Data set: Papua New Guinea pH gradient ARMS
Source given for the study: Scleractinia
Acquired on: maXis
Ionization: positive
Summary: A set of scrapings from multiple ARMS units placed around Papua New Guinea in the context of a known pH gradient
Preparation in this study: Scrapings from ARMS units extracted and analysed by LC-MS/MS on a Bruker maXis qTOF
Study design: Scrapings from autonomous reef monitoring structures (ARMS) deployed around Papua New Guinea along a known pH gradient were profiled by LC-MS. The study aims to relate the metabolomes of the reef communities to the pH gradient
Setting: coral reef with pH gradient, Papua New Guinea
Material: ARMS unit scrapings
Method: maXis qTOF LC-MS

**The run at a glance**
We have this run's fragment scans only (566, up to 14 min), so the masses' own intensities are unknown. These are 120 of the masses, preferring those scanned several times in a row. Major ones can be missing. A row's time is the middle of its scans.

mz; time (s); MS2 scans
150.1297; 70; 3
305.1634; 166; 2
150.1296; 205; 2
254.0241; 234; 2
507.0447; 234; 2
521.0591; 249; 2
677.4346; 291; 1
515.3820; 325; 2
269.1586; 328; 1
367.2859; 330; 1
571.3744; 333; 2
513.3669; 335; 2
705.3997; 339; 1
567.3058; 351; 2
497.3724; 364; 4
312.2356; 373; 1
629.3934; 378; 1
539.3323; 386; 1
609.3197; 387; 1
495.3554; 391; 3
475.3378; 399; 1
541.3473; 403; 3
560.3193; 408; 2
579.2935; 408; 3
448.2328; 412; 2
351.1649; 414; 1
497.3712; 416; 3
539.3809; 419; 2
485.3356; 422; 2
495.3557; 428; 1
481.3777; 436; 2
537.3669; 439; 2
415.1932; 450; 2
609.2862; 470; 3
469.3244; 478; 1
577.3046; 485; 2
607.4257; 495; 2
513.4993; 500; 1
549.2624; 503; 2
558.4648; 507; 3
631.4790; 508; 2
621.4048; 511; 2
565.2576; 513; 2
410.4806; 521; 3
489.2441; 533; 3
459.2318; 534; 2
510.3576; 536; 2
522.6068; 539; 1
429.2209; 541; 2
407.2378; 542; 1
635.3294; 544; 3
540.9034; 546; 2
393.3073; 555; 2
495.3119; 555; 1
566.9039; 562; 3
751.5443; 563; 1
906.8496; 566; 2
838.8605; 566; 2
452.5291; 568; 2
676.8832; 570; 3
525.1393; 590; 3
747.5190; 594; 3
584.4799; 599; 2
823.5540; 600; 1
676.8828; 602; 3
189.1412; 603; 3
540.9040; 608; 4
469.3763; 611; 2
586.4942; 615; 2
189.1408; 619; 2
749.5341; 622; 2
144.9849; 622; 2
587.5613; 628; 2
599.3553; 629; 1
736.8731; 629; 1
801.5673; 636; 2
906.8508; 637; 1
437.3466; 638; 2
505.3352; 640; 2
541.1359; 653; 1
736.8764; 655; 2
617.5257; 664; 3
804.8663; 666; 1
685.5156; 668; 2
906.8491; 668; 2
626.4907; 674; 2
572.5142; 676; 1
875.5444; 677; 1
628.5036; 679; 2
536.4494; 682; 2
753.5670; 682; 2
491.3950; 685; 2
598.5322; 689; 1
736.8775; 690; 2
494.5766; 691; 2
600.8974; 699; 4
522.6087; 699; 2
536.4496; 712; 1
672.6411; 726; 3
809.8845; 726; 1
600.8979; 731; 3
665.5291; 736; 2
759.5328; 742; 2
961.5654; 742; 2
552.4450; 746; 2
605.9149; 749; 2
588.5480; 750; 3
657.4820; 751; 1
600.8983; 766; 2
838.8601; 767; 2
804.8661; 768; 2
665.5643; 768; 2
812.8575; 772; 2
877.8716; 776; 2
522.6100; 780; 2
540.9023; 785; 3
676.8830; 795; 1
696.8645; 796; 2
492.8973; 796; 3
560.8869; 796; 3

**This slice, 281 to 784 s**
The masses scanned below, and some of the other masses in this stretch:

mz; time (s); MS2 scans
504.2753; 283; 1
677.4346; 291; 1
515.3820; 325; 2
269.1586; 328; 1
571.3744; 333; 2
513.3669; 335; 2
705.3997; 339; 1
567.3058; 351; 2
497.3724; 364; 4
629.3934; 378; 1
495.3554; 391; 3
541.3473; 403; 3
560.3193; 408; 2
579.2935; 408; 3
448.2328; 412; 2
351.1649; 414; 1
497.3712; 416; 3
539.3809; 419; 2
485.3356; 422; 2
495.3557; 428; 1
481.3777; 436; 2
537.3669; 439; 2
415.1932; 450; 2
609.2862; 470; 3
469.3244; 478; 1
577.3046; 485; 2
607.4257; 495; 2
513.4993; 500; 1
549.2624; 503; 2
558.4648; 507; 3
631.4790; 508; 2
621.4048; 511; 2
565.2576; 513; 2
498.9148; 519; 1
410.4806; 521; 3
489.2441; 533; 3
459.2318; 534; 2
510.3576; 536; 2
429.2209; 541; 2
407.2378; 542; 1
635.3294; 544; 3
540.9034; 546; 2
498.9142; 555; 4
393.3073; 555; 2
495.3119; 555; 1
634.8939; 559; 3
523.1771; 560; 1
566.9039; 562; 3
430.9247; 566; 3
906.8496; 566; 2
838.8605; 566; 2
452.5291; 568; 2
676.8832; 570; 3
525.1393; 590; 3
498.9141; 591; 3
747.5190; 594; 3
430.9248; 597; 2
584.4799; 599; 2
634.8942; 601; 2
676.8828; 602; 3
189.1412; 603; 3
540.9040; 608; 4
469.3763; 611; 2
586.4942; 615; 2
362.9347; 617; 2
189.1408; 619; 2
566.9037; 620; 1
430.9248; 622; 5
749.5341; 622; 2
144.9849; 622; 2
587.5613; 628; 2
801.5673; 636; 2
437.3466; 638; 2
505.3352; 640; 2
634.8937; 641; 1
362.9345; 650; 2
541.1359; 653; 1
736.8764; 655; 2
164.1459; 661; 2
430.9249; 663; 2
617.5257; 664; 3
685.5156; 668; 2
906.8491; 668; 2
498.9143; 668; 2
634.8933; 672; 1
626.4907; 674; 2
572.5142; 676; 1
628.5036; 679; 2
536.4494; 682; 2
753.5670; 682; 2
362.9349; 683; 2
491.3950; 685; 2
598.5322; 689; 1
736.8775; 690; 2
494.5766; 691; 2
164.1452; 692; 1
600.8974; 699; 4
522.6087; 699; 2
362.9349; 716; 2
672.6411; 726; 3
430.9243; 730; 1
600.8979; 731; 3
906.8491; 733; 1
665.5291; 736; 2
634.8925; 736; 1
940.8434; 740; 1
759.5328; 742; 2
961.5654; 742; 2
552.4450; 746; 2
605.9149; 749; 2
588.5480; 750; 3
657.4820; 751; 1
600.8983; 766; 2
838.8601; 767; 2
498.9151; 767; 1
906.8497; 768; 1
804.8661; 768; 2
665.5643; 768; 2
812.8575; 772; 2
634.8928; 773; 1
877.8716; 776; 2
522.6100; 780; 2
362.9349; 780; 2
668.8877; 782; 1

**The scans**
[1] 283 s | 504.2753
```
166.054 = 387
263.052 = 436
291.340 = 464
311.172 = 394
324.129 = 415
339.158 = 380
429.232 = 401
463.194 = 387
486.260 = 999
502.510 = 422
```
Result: Best ion formula, uncertain: C26H43KNO6+. Another ion of the same compound would help confirm this.

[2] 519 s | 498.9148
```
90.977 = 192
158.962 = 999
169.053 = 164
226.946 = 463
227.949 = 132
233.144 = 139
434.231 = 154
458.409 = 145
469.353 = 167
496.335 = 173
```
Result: Likely inorganic or metal-containing ion. A better scan would help confirm this.

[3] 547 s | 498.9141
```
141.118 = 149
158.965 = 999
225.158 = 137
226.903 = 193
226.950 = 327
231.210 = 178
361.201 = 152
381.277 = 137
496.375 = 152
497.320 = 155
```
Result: Likely inorganic or metal-containing ion. A better scan would help confirm this.

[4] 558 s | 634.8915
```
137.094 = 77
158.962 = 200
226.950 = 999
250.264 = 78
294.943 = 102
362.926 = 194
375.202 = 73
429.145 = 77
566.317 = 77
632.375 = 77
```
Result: Likely inorganic or metal-containing ion. A better scan would help confirm this.

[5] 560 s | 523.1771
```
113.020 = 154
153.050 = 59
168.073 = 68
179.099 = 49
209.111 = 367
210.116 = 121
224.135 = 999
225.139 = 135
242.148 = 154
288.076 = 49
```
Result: Best ion formula, uncertain: C28H26F3N4OS+.

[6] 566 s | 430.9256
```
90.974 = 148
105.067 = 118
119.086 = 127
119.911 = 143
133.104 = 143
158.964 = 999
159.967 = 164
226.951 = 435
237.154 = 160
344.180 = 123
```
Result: Likely inorganic or metal-containing ion. A better scan would help confirm this.

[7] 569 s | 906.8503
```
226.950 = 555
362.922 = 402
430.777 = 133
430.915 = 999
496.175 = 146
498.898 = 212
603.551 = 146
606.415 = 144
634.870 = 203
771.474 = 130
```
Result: Best ion formula, uncertain: C57H112NO6+. Some main peaks are unassigned, so the spectrum may be mixed.

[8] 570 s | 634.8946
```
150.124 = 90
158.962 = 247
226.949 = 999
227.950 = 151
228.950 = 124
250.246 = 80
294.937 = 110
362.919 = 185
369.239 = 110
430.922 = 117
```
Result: Likely inorganic or metal-containing ion. A better scan would help confirm this.

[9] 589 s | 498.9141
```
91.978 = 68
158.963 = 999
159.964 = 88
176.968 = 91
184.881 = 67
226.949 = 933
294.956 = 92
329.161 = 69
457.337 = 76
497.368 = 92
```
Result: Likely inorganic or metal-containing ion.

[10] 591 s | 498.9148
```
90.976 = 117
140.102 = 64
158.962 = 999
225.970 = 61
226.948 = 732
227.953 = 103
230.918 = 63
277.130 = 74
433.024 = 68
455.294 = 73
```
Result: Likely inorganic or metal-containing ion. A better scan would help confirm this.

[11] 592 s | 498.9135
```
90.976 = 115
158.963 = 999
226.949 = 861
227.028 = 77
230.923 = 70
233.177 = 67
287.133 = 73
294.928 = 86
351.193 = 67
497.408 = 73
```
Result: Likely inorganic or metal-containing ion.

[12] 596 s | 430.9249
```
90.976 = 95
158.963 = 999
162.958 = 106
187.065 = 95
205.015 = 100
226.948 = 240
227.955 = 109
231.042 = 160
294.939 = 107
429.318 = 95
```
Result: Likely inorganic or metal-containing ion. A better scan would help confirm this.

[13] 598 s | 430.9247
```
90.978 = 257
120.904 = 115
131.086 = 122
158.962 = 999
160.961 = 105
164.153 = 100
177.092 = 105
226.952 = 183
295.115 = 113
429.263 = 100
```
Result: Likely inorganic or metal-containing ion. A better scan would help confirm this.

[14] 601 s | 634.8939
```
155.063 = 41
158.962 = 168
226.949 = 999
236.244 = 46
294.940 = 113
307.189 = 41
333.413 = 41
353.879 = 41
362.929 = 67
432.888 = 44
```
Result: Likely inorganic or metal-containing ion.

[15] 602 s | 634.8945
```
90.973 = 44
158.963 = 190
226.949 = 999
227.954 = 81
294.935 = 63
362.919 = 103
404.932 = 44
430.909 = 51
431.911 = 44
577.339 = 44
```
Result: Likely inorganic or metal-containing ion. A better scan would help confirm this.

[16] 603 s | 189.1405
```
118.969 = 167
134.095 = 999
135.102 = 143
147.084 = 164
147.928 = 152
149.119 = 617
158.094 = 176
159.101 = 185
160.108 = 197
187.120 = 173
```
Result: Best ion formula, uncertain: C12H17N2+. A better scan would help confirm this.

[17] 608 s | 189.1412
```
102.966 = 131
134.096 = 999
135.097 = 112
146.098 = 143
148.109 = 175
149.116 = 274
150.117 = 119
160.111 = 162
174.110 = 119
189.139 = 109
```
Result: Likely formula C12H16N2 ([M+H]+, ion C12H17N2+).

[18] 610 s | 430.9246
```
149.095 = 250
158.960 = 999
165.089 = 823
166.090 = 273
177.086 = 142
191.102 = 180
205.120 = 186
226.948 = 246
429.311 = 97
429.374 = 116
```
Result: Likely inorganic or metal-containing ion. A better scan would help confirm this.

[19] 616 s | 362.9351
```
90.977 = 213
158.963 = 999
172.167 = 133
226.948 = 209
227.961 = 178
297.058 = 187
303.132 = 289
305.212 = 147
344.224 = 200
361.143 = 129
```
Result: Likely inorganic or metal-containing ion. A better scan would help confirm this.

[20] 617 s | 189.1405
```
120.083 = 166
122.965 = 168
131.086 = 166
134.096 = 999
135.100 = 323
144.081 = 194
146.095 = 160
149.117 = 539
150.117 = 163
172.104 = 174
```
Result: Best ion formula, uncertain: C12H17N2+. A better scan would help confirm this. Some main peaks are unassigned, so the spectrum may be mixed.

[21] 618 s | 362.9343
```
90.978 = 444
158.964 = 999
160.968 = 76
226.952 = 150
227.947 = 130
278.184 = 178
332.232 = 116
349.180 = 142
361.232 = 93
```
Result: Likely inorganic or metal-containing ion.

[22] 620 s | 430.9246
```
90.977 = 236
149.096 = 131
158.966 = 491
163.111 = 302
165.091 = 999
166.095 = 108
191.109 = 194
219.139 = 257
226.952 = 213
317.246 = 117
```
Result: Likely inorganic or metal-containing ion. A better scan would help confirm this.

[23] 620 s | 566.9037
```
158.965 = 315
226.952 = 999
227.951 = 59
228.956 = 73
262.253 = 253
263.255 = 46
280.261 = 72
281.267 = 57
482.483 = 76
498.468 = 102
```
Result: Likely inorganic or metal-containing ion. A better scan would help confirm this.

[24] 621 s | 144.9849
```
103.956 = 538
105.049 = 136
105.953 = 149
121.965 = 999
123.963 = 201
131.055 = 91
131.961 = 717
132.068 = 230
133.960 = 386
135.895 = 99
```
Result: Likely inorganic or metal-containing ion.

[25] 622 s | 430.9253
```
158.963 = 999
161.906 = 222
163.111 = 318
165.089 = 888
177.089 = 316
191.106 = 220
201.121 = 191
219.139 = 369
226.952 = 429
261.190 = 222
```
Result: Likely inorganic or metal-containing ion. A better scan would help confirm this.

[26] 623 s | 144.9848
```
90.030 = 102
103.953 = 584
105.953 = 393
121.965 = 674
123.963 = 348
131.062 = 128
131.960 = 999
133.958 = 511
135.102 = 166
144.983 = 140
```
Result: Likely inorganic or metal-containing ion.

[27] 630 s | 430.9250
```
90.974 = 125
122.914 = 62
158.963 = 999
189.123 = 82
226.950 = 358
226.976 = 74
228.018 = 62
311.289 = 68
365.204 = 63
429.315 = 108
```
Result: Likely inorganic or metal-containing ion. A better scan would help confirm this.

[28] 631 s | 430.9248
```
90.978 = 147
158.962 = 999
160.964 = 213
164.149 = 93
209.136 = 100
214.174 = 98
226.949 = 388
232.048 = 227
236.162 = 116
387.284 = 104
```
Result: Likely inorganic or metal-containing ion. A better scan would help confirm this.

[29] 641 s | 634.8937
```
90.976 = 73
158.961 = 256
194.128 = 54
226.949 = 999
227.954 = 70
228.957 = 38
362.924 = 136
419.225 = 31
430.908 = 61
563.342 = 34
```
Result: Likely inorganic or metal-containing ion.

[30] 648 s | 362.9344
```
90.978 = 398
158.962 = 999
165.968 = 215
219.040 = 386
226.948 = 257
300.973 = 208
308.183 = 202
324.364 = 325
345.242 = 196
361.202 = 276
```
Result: Likely inorganic or metal-containing ion. A better scan would help confirm this.

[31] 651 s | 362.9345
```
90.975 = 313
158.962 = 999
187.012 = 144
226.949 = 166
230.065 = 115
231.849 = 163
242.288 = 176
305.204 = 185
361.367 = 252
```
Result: Likely inorganic or metal-containing ion. A better scan would help confirm this.

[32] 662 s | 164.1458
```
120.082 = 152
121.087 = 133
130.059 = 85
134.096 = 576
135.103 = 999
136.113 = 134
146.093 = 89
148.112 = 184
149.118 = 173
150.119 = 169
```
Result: Likely formula C11H17N ([M+H]+, ion C11H18N+).

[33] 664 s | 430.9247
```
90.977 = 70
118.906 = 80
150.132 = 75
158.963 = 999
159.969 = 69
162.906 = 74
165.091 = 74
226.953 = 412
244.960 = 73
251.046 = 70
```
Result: Likely inorganic or metal-containing ion. A better scan would help confirm this.

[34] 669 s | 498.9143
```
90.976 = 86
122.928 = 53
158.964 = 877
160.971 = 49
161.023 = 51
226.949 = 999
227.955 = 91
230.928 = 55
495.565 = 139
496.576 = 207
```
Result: Likely inorganic or metal-containing ion.

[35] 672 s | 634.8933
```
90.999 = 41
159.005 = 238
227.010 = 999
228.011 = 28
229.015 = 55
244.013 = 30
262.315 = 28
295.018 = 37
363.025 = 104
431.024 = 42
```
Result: Likely inorganic or metal-containing ion. A better scan would help confirm this.

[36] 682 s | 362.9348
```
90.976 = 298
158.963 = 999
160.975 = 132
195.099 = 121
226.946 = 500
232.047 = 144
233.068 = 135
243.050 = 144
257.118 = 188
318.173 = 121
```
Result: Likely inorganic or metal-containing ion.

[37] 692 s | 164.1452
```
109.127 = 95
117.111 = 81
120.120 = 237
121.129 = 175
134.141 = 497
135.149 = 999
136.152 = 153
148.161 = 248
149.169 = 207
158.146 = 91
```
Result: Best ion formula, uncertain: C11H18N+. A better scan would help confirm this. Some main peaks are unassigned, so the spectrum may be mixed.

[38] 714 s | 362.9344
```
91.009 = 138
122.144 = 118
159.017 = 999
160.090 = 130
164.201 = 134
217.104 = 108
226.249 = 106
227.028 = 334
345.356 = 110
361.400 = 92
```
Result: Likely inorganic or metal-containing ion. A better scan would help confirm this.

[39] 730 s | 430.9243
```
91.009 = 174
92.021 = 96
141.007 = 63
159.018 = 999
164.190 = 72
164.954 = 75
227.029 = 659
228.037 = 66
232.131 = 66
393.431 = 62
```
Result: Likely inorganic or metal-containing ion. A better scan would help confirm this.

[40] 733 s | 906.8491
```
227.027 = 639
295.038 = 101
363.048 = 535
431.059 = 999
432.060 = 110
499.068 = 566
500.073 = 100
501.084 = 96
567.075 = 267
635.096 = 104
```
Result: Best ion formula, uncertain: C57H112NO6+. Some main peaks are unassigned, so the spectrum may be mixed.

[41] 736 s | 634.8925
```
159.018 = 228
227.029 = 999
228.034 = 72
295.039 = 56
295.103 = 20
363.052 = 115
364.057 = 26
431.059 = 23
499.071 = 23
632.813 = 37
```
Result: Likely inorganic or metal-containing ion. A better scan would help confirm this.

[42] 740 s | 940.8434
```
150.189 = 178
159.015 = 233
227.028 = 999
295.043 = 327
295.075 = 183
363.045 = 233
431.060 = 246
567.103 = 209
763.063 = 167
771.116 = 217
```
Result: Best ion formula, uncertain: C60H110NO6+. A better scan would help confirm this. Some main peaks are unassigned, so the spectrum may be mixed.

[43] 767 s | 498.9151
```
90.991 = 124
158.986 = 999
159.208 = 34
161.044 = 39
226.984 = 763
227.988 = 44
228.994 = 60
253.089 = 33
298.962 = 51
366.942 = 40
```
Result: Likely inorganic or metal-containing ion.

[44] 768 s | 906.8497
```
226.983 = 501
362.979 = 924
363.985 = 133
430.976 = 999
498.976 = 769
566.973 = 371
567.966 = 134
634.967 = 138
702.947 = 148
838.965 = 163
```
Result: Best ion formula, uncertain: C57H112NO6+. Some main peaks are unassigned, so the spectrum may be mixed.

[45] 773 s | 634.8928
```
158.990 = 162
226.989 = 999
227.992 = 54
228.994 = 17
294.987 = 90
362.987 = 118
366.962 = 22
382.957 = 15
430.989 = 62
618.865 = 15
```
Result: Likely inorganic or metal-containing ion. A better scan would help confirm this.

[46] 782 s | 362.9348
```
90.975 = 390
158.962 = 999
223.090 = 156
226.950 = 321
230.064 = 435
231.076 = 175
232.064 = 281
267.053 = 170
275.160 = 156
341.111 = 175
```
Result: Likely inorganic or metal-containing ion. A better scan would help confirm this.

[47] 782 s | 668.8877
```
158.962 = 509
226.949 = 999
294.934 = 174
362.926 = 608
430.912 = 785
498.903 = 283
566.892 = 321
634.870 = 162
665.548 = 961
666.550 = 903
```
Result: Likely inorganic or metal-containing ion. A better scan would help confirm this.

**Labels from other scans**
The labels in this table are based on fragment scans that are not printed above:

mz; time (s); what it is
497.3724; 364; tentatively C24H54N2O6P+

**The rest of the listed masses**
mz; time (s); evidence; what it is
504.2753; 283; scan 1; tentatively C26H43KNO6+
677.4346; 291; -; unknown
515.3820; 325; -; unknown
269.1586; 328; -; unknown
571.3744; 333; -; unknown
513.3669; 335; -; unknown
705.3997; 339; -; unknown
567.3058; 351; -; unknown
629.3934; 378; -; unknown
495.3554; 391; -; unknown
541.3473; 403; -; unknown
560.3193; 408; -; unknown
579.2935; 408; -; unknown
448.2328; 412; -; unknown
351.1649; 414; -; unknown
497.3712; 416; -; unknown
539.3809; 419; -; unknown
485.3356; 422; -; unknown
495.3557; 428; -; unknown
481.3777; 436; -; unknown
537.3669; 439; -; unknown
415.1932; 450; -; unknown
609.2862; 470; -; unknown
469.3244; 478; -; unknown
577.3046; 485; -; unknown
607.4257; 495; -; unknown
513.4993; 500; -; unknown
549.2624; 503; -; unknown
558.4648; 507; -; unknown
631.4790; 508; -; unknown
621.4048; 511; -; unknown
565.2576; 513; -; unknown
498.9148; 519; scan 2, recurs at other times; probably an inorganic or metal-containing ion (perhaps background, or a peak's tail)
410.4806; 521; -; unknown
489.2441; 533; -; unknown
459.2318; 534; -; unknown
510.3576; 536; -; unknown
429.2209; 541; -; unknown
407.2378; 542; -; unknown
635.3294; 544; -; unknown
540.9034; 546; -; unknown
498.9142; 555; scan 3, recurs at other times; probably an inorganic or metal-containing ion (perhaps background, or a peak's tail)
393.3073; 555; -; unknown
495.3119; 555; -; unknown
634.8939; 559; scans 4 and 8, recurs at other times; probably an inorganic or metal-containing ion (perhaps background, or a peak's tail)
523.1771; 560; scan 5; tentatively C28H26F3N4OS+
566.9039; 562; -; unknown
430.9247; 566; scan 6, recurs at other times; probably an inorganic or metal-containing ion (perhaps background, or a peak's tail)
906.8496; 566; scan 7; tentatively C57H112NO6+ (the spectrum may be mixed)
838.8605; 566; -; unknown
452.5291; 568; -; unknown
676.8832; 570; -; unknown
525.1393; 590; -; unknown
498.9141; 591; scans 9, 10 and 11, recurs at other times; probably an inorganic or metal-containing ion (perhaps background, or a peak's tail)
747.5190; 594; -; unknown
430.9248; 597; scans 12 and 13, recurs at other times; probably an inorganic or metal-containing ion (perhaps background, or a peak's tail)
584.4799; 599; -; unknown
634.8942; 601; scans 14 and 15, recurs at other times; probably an inorganic or metal-containing ion (perhaps background, or a peak's tail)
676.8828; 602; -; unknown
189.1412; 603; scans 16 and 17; probably C12H16N2 [M+H]+
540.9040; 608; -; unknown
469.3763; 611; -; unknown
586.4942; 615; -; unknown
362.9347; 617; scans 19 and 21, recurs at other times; probably an inorganic or metal-containing ion (perhaps background, or a peak's tail)
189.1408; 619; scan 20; tentatively C12H17N2+ (the spectrum may be mixed)
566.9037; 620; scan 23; probably an inorganic or metal-containing ion
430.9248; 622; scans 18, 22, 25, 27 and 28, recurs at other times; probably an inorganic or metal-containing ion (perhaps background, or a peak's tail)
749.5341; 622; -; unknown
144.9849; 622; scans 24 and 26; probably an inorganic or metal-containing ion
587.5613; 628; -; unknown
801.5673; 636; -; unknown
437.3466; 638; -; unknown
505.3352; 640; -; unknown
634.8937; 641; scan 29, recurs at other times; probably an inorganic or metal-containing ion (perhaps background, or a peak's tail)
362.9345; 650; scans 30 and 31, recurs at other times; probably an inorganic or metal-containing ion (perhaps background, or a peak's tail)
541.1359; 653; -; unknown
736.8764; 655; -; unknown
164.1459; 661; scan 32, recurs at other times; probably C11H17N [M+H]+ (perhaps background, or a peak's tail)
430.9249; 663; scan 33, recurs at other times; probably an inorganic or metal-containing ion (perhaps background, or a peak's tail)
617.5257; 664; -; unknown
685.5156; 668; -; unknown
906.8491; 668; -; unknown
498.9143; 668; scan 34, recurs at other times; probably an inorganic or metal-containing ion (perhaps background, or a peak's tail)
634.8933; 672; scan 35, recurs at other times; probably an inorganic or metal-containing ion (perhaps background, or a peak's tail)
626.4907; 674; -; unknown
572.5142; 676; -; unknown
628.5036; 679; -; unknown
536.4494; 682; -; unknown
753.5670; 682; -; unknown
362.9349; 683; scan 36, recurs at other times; probably an inorganic or metal-containing ion (perhaps background, or a peak's tail)
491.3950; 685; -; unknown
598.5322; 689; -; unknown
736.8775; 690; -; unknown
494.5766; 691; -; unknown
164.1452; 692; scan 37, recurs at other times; tentatively C11H18N+ (the spectrum may be mixed) (perhaps background, or a peak's tail)
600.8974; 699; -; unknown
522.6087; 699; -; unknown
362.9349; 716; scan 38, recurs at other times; probably an inorganic or metal-containing ion (perhaps background, or a peak's tail)
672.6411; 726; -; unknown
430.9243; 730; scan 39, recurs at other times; probably an inorganic or metal-containing ion (perhaps background, or a peak's tail)
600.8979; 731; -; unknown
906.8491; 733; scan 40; tentatively C57H112NO6+ (the spectrum may be mixed)
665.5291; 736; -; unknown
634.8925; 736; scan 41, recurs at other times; probably an inorganic or metal-containing ion (perhaps background, or a peak's tail)
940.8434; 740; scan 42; tentatively C60H110NO6+ (the spectrum may be mixed)
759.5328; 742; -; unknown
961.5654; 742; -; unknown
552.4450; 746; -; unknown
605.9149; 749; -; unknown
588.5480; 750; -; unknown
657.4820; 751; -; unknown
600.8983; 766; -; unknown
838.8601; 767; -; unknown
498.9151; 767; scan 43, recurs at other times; probably an inorganic or metal-containing ion (perhaps background, or a peak's tail)
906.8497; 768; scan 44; tentatively C57H112NO6+ (the spectrum may be mixed)
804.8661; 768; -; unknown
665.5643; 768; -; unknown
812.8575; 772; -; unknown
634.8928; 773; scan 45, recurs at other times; probably an inorganic or metal-containing ion (perhaps background, or a peak's tail)
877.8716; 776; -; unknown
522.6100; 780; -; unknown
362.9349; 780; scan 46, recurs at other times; probably an inorganic or metal-containing ion (perhaps background, or a peak's tail)
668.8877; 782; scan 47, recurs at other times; probably an inorganic or metal-containing ion (perhaps background, or a peak's tail)